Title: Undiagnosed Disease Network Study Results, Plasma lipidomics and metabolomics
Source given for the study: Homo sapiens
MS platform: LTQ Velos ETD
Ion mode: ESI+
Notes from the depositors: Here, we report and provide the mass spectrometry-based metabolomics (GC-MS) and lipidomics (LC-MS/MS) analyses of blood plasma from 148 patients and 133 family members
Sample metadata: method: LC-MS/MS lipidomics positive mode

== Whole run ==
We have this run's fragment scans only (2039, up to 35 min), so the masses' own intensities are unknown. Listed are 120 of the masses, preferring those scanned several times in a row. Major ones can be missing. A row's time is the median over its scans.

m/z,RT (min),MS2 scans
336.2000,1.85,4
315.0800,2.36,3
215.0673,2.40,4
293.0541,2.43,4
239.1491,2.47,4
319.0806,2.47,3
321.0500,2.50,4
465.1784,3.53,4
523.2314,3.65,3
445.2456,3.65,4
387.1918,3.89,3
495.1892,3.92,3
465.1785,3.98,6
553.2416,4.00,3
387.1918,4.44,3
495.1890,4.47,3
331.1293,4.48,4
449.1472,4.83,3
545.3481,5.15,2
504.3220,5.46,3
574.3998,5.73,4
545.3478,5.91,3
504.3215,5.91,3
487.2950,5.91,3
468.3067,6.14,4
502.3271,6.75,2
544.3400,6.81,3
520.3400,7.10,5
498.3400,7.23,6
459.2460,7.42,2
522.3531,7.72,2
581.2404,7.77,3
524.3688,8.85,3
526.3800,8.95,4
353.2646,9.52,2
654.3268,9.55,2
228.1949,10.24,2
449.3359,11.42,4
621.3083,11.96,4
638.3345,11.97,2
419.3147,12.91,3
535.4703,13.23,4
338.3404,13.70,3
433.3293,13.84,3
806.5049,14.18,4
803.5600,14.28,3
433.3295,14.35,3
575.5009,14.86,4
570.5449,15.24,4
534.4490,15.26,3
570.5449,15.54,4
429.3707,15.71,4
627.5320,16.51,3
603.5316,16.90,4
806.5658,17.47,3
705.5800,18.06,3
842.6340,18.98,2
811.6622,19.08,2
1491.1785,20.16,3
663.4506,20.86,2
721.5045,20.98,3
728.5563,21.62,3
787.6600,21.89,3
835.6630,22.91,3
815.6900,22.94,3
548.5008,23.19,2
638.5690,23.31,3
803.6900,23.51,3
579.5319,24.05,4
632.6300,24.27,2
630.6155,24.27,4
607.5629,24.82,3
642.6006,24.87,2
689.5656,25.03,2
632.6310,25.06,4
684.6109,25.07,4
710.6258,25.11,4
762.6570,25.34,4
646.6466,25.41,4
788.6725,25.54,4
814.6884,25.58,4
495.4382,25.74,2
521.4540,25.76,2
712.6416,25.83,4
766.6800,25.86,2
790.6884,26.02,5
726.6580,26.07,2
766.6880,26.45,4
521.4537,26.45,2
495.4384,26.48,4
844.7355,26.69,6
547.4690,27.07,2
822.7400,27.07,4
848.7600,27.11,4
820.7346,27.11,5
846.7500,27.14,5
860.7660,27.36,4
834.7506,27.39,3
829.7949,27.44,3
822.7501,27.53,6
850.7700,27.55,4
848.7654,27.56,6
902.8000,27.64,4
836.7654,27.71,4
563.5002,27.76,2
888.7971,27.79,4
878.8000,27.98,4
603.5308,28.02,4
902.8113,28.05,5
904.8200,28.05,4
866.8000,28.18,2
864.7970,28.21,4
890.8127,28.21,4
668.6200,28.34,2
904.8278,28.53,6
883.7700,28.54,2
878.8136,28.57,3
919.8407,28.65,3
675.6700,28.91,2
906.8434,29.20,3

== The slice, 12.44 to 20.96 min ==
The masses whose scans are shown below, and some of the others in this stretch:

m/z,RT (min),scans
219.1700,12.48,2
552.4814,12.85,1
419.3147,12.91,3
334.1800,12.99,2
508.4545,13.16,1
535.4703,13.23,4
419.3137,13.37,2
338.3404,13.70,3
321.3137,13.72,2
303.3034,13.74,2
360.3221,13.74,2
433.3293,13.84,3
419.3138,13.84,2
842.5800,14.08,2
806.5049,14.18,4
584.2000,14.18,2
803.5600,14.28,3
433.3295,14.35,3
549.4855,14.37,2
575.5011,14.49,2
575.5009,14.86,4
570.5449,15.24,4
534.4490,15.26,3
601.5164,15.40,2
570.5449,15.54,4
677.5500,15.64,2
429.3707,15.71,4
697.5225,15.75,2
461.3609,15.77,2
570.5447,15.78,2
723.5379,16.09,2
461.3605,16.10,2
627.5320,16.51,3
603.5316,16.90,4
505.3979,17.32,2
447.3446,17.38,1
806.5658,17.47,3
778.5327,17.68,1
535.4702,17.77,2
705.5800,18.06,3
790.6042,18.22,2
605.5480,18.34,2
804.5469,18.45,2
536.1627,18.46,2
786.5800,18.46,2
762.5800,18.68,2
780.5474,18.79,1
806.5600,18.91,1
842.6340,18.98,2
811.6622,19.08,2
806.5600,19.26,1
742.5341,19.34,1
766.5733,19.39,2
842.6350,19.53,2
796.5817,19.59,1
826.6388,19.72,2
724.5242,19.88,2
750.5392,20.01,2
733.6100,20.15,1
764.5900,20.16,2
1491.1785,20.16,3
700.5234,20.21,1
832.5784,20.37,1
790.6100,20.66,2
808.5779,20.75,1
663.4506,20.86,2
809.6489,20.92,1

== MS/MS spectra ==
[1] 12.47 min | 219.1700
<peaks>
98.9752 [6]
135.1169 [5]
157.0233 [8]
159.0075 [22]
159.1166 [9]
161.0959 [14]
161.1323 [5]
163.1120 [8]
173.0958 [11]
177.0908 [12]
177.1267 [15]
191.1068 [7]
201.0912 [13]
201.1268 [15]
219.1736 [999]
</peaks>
No annotation.

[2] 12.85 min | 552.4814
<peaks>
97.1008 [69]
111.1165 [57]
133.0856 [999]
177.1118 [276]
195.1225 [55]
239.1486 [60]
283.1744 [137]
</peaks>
[M+NH4]+ of C30H62O7; a weak lead is CCCCCCCCCCCCCCCCCCOCCOCCOCCOCCOCCOCCO or something close to it.
Fragment ions:
  283.1744 C12H27O7+
  239.1486 C10H23O6+
  195.1225 C8H19O5+
  111.1165 C8H15+
  97.1008 C7H13+

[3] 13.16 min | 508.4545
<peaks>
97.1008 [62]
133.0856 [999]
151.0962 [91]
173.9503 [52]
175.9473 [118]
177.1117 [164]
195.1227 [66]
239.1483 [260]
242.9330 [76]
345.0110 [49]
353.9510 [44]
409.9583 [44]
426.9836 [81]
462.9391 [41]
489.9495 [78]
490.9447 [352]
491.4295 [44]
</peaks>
Ion C28H62NO6+, likely [M+NH4]+ of C28H58O6; structure open.
Fragment ions:
  491.4295 C28H59O6+ (NH3 lost)
  239.1483 C10H23O6+
  195.1227 C8H19O5+
  151.0962 C6H15O4+
  97.1008 C7H13+
Structure candidates for C28H58O6 [M+NH4]+, most likely first:
  2-[2-[2-[2-(2-octadecoxyethoxy)ethoxy]ethoxy]ethoxy]ethanol, CCCCCCCCCCCCCCCCCCOCCOCCOCCOCCOCCO: 0.50
  CCCCCCCCCCCCCCCCCCC(O)COCCOCCOCCOCCO: 0.03
  something else: 0.47

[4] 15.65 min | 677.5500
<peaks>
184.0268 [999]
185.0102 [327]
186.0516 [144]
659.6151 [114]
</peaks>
Reads as inorganic or metal-containing ion. A better scan would help confirm this.

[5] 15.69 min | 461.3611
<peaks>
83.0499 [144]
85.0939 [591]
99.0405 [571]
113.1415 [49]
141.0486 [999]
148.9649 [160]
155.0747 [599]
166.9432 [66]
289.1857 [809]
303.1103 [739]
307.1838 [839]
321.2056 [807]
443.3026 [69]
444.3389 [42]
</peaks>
Ion formula probably C29H49O4+. A better scan would help confirm this. Some main peaks are unassigned, so the spectrum may be mixed.

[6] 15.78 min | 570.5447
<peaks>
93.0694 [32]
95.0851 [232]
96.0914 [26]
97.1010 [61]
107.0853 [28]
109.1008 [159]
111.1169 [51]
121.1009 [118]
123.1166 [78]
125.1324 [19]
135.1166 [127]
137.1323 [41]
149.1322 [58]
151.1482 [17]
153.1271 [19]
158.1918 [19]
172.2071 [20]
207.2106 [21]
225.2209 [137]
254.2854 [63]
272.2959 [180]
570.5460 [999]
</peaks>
Low-mass fragments fit 153.1271 C10H17O+, 151.1482 C11H19+, 149.1322 C11H17+, 137.1323 C10H17+, 135.1166 C10H15+, 125.1324 C9H17+, 123.1166 C9H15+, 121.1009 C9H13+, 111.1169 C8H15+, 109.1008 C8H13+, 107.0853 C8H11+, 97.1010 C7H13+, 95.0851 C7H11+, 93.0694 C7H9+.

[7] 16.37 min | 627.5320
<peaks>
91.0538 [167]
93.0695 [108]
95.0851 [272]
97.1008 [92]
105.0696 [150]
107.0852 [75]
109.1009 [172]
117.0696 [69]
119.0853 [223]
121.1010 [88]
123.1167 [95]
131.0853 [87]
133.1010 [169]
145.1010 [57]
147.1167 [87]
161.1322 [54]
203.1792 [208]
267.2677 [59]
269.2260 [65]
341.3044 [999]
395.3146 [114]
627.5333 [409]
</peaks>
Ion formula probably C41H71O4+.
Fragment ions:
  627.5333 C41H71O4+ (precursor)
  395.3146 C24H43O4+
  341.3044 C21H41O3+
  269.2260 C20H29+
  267.2677 C18H35O+
  203.1792 C15H23+
  161.1322 C12H17+
  147.1167 C11H15+
  145.1010 C11H13+
  133.1010 C10H13+
  131.0853 C10H11+
  123.1167 C9H15+
  121.1010 C9H13+
  119.0853 C9H11+
  117.0696 C9H9+
  109.1009 C8H13+
  107.0852 C8H11+
  105.0696 C8H9+
  97.1008 C7H13+
  95.0851 C7H11+
  93.0695 C7H9+
  91.0538 C7H7+

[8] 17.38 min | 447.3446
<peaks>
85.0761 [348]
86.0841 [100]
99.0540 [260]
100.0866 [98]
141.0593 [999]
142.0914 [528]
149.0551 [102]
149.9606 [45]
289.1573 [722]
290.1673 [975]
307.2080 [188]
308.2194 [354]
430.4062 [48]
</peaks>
Ion formula probably C28H47O4+. A better scan would help confirm this. Some main peaks are unassigned, so the spectrum may be mixed.

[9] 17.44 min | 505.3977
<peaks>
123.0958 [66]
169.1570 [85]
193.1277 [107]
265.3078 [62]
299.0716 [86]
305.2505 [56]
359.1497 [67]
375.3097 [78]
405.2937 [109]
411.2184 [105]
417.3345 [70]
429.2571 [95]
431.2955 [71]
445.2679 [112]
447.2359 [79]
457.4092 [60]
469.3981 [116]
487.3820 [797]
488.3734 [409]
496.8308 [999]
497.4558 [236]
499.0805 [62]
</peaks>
Ion formula probably C30H53N2O4+.

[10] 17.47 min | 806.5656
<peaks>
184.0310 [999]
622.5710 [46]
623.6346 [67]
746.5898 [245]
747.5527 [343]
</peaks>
Ion C46H81NO8P+, likely [M+H]+ of C46H80NO8P; structure open.
Fragment ions:
  747.5527 C44H78NO6P+•

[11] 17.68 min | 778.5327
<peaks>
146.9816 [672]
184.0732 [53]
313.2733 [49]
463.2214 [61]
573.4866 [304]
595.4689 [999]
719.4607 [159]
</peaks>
Ion formula probably C42H78NNaO8P+.
Fragment ions:
  719.4607 C39H69NaO8P+ (C3H9N lost)
  573.4866 C37H65O4+
  463.2214 C23H37NaO6P+
  313.2733 C19H37O3+
  146.9816 C2H5NaO4P+

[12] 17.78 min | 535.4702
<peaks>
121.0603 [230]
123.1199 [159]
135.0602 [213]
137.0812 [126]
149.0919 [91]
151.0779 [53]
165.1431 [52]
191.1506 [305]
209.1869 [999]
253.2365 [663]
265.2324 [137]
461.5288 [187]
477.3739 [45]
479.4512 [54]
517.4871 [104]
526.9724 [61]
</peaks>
The ion is C34H63O4+. A better scan would help confirm this.

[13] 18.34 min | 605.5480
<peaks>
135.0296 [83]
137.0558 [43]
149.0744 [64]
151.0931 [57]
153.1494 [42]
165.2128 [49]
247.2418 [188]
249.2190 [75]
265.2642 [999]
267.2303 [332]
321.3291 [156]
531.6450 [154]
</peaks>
The ion is C39H73O4+. A better scan would help confirm this.

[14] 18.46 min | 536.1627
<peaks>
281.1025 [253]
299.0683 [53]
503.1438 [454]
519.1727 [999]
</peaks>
Reads as siloxane background ion. A better scan would help confirm this.

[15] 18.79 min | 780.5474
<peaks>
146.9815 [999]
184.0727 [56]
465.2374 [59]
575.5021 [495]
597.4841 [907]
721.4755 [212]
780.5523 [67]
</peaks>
Ion C42H80NNaO8P+, likely [M+Na]+ of C42H80NO8P; structure open.
Fragment ions:
  780.5523 C42H80NNaO8P+ (precursor)
  721.4755 C39H71NaO8P+ (C3H9N lost)
  575.5021 C37H67O4+
  465.2374 C23H39NaO6P+
  146.9815 C2H5NaO4P+

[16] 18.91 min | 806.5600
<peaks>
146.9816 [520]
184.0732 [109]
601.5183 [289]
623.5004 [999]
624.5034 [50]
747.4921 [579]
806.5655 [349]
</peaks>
Ion formula probably C44H82NNaO8P+.
Fragment ions:
  806.5655 C44H82NNaO8P+ (precursor)
  747.4921 C41H73NaO8P+ (C3H9N lost)
  601.5183 C39H69O4+
  146.9816 C2H5NaO4P+

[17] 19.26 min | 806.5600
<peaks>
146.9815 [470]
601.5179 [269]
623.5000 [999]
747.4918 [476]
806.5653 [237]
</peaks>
Probably PC 36:3, C44H82NO8P, as [M+Na]+.
Fragment ions:
  806.5653 C44H82NNaO8P+ (precursor)
  747.4918 C41H73NaO8P+ (C3H9N lost)
  601.5179 C39H69O4+
  146.9815 C2H5NaO4P+

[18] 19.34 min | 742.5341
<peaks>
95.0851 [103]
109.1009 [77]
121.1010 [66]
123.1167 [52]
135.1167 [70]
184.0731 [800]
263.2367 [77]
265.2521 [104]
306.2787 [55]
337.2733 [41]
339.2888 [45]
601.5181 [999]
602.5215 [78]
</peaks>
The ion is C41H77NO8P+.
Fragment ions:
  601.5181 C39H69O4+
  339.2888 C21H39O3+
  337.2733 C21H37O3+
  306.2787 C20H36NO+
  265.2521 C18H33O+
  263.2367 C18H31O+
  184.0731 C5H15NO4P+
  135.1167 C10H15+
  123.1167 C9H15+
  121.1010 C9H13+
  109.1009 C8H13+
  95.0851 C7H11+

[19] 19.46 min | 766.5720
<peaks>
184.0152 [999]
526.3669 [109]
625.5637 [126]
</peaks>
Ion formula probably C44H81NO7P+. Class: Glycerophospholipids. A better scan would help confirm this.
Fragment ions:
  184.0152 C7H7NO3P+

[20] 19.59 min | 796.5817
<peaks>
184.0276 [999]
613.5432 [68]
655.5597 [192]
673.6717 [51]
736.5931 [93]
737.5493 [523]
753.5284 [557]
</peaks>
Ion C45H83NO8P+, likely [M+H]+ of C45H82NO8P; structure open. Class: Glycerophospholipids. A better scan would help confirm this.
Fragment ions:
  753.5284 C42H76NO8P+•
  184.0276 C8H9O3P+•

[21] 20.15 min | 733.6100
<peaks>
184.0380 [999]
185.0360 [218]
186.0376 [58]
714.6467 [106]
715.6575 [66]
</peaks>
Ion formula probably C41H84N2O6P+. What was isolated is the M+2 isotope of that ion.

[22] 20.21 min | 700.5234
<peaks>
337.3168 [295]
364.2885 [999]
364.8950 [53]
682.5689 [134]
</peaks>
Ion formula probably C39H75NO7P+. A better scan would help confirm this.

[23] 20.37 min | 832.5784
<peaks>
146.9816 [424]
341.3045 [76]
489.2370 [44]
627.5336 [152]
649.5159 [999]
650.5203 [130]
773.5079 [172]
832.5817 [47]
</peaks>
Tentatively the lipid PC 38:4 (C46H84NO8P, [M+Na]+).
Fragment ions:
  832.5817 C46H84NNaO8P+ (precursor)
  773.5079 C43H75NaO8P+ (C3H9N lost)
  627.5336 C41H71O4+
  489.2370 C25H39NaO6P+
  341.3045 C21H41O3+
  146.9816 C2H5NaO4P+

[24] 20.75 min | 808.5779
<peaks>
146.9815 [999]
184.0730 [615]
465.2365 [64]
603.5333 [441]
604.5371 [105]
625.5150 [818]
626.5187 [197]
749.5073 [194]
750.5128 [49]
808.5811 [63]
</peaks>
Ion formula probably C44H84NNaO8P+. A better scan would help confirm this.
Fragment ions:
  808.5811 C44H84NNaO8P+ (precursor)
  749.5073 C41H75NaO8P+ (C3H9N lost)
  603.5333 C39H71O4+
  465.2365 C23H39NaO6P+
  146.9815 C2H5NaO4P+

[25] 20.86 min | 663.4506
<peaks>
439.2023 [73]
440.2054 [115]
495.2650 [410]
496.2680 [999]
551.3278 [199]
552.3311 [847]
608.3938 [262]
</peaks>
[M+H]+ of C42H63O4P, probably Tris(2,4-di-tert-butylphenyl)phosphate, CC(C)(C)c1ccc(OP(=O)(Oc2ccc(C(C)(C)C)cc2C(C)(C)C)Oc2ccc(C(C)(C)C)cc2C(C)(C)C)c(C(C)(C)C)c1.

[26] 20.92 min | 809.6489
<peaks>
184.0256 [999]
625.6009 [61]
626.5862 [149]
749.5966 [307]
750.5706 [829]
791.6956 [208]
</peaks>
Ion formula probably C47H90N2O6P+. A better scan would help confirm this.

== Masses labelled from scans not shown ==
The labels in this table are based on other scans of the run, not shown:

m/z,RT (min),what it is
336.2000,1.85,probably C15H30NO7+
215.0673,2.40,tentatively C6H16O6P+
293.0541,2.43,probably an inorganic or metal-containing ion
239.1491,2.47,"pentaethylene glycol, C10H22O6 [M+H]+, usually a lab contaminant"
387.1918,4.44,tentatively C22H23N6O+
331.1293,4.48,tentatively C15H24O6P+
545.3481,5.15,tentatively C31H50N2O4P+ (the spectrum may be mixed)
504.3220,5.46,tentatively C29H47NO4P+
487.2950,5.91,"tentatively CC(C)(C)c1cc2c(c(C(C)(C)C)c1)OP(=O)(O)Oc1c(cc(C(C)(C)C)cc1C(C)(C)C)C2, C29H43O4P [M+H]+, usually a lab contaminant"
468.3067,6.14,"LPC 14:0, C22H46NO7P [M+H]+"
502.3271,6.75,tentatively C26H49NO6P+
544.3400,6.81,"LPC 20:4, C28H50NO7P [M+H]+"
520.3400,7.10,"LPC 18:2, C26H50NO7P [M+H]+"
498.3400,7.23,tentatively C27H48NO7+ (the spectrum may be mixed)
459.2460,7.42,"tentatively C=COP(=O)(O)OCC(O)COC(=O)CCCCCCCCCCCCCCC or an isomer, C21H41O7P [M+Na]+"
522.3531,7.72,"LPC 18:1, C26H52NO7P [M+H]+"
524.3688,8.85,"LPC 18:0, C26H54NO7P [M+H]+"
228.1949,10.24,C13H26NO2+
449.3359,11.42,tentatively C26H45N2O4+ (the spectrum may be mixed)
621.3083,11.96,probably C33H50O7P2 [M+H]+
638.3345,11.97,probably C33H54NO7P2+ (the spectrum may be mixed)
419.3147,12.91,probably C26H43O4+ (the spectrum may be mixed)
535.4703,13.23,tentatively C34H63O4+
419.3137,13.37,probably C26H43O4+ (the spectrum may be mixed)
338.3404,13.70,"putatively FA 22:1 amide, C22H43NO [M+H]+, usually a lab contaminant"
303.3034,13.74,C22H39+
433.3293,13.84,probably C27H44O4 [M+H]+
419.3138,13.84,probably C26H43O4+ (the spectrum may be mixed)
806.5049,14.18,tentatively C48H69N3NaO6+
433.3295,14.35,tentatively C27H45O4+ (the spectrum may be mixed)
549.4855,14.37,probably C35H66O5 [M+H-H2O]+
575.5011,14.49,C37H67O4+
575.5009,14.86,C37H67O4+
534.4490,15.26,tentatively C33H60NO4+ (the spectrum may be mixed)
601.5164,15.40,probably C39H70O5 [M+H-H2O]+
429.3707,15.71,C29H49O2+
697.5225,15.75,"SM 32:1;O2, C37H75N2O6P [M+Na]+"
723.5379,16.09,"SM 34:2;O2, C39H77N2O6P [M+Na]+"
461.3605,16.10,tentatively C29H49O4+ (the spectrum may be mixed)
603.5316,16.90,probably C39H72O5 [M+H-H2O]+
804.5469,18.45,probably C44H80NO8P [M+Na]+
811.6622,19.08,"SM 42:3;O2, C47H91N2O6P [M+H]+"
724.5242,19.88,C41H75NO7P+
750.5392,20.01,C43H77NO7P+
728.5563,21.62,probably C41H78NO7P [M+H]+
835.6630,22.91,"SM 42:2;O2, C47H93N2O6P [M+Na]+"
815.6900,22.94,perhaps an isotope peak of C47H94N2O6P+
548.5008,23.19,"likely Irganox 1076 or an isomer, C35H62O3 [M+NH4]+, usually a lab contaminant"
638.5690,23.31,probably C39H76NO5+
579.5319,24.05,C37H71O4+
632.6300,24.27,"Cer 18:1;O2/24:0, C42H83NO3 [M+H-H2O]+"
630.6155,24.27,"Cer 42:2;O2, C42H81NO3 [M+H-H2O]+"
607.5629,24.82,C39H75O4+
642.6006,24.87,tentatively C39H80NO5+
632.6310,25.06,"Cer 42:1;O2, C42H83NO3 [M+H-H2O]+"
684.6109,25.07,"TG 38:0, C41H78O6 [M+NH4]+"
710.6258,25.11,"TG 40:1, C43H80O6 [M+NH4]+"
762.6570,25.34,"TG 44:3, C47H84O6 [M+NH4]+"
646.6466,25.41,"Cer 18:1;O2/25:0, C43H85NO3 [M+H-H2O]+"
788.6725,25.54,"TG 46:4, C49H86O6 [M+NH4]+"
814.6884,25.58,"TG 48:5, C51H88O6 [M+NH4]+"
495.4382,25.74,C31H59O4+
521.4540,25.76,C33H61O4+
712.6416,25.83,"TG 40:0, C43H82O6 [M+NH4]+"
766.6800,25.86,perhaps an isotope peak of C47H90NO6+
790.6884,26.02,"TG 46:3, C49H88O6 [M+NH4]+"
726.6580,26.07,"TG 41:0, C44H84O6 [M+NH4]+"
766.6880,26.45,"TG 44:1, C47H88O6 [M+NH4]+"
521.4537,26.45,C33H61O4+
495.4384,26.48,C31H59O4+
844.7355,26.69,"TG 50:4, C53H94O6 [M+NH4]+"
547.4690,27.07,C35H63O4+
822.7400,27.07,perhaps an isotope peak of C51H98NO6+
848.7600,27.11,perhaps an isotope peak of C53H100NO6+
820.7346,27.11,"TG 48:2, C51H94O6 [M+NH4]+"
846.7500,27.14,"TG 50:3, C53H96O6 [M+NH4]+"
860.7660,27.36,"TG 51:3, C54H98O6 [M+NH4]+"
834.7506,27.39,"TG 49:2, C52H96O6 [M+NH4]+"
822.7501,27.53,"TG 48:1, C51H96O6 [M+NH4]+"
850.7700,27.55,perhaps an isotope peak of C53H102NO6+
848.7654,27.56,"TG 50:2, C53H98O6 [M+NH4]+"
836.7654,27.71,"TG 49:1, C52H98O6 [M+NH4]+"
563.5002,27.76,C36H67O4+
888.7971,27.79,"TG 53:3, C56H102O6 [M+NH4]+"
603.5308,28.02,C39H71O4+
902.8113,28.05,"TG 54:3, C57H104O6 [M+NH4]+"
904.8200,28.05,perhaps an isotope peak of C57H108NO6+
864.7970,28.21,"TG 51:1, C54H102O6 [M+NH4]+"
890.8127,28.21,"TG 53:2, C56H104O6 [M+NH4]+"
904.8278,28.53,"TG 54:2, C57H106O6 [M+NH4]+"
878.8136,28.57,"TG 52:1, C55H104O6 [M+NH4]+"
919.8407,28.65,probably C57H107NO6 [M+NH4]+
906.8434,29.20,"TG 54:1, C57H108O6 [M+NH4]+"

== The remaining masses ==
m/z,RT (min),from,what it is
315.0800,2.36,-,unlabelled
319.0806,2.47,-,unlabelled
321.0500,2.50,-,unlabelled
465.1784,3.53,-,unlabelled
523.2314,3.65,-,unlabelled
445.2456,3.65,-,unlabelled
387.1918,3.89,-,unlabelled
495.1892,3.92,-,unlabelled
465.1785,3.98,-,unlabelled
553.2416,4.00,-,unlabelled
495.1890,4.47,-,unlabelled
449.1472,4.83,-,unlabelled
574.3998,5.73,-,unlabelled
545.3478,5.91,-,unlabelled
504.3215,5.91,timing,"probably [M+NH4]+ of the molecule that gives 487.2950 (C29H43O4P), usually a lab contaminant"
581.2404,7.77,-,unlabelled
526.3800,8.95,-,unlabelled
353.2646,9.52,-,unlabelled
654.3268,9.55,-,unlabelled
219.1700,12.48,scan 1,unlabelled
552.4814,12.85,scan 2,"tentatively CCCCCCCCCCCCCCCCCCOCCOCCOCCOCCOCCOCCO or an isomer, C30H62O7 [M+NH4]+, usually a lab contaminant"
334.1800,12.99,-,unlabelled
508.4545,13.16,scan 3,probably C28H58O6 [M+NH4]+
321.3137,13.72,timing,"probably [M+H-NH3]+ of the molecule that gives 338.3404 (putatively FA 22:1 amide), usually a lab contaminant"
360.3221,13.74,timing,"probably [M+Na]+ of the molecule that gives 338.3404 (putatively FA 22:1 amide), usually a lab contaminant"
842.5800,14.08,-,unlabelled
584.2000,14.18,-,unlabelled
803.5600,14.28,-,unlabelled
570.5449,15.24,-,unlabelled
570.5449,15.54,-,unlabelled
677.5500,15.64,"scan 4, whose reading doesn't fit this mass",unlabelled
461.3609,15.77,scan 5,tentatively C29H49O4+ (the spectrum may be mixed)
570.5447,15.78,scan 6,unlabelled
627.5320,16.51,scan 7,tentatively C41H71O4+
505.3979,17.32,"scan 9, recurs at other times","tentatively C30H53N2O4+ (perhaps background, or a peak's tail)"
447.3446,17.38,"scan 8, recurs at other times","tentatively C28H47O4+ (the spectrum may be mixed) (perhaps background, or a peak's tail)"
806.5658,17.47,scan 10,probably C46H80NO8P [M+H]+
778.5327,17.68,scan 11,tentatively C42H78NNaO8P+
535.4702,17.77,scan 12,probably C34H63O4+
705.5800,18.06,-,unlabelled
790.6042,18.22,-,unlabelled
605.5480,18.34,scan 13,probably C39H73O4+
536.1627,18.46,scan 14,probably a siloxane background ion
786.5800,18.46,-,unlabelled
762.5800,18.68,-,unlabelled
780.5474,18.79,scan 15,probably C42H80NO8P [M+Na]+
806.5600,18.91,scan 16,tentatively C44H82NNaO8P+
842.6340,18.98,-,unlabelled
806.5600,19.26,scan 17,"likely PC 36:3, C44H82NO8P [M+Na]+"
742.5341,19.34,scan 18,C41H77NO8P+
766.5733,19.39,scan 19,tentatively C44H81NO7P+
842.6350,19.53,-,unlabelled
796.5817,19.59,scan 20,probably C45H82NO8P [M+H]+
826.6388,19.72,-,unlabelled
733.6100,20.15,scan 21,perhaps an isotope peak of C41H84N2O6P+
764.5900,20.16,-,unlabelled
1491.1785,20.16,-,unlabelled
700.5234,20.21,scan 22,tentatively C39H75NO7P+
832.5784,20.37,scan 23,"tentatively PC 38:4, C46H84NO8P [M+Na]+"
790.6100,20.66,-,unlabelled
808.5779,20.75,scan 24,tentatively C44H84NNaO8P+
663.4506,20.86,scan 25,"likely Tris(2,4-di-tert-butylphenyl)phosphate, C42H63O4P [M+H]+, usually a lab contaminant"
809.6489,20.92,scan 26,tentatively C47H90N2O6P+
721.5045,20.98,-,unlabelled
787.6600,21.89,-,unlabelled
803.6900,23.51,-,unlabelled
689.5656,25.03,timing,probably [M+Na]+ of the molecule that gives 684.6109 (TG 38:0)
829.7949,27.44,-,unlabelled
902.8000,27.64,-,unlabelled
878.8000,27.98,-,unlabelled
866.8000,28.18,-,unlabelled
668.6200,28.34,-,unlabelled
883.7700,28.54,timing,probably [M+Na]+ of the molecule that gives 878.8136 (TG 52:1)
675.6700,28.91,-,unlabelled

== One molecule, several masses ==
- At 5.91 min, 2 masses probably come from one molecule, tentatively CC(C)(C)c1cc2c(c(C(C)(C)C)c1)OP(=O)(O)Oc1c(cc(C(C)(C)C)cc1C(C)(C)C)C2 (C29H43O4P), usually a lab contaminant: 487.2950 [M+H]+ and 504.3215 [M+NH4]+.
- At 13.70 min, 3 masses probably come from one molecule, putatively FA 22:1 amide (C22H43NO), usually a lab contaminant: 338.3404 [M+H]+, 360.3221 [M+Na]+ and 321.3137 [M+H-NH3]+.
- At 25.07 min, 2 masses probably come from one molecule, TG 38:0 (C41H78O6): 684.6109 [M+NH4]+ and 689.5656 [M+Na]+.
- At 28.57 min, 2 masses probably come from one molecule, TG 52:1 (C55H104O6): 878.8136 [M+NH4]+ and 883.7700 [M+Na]+.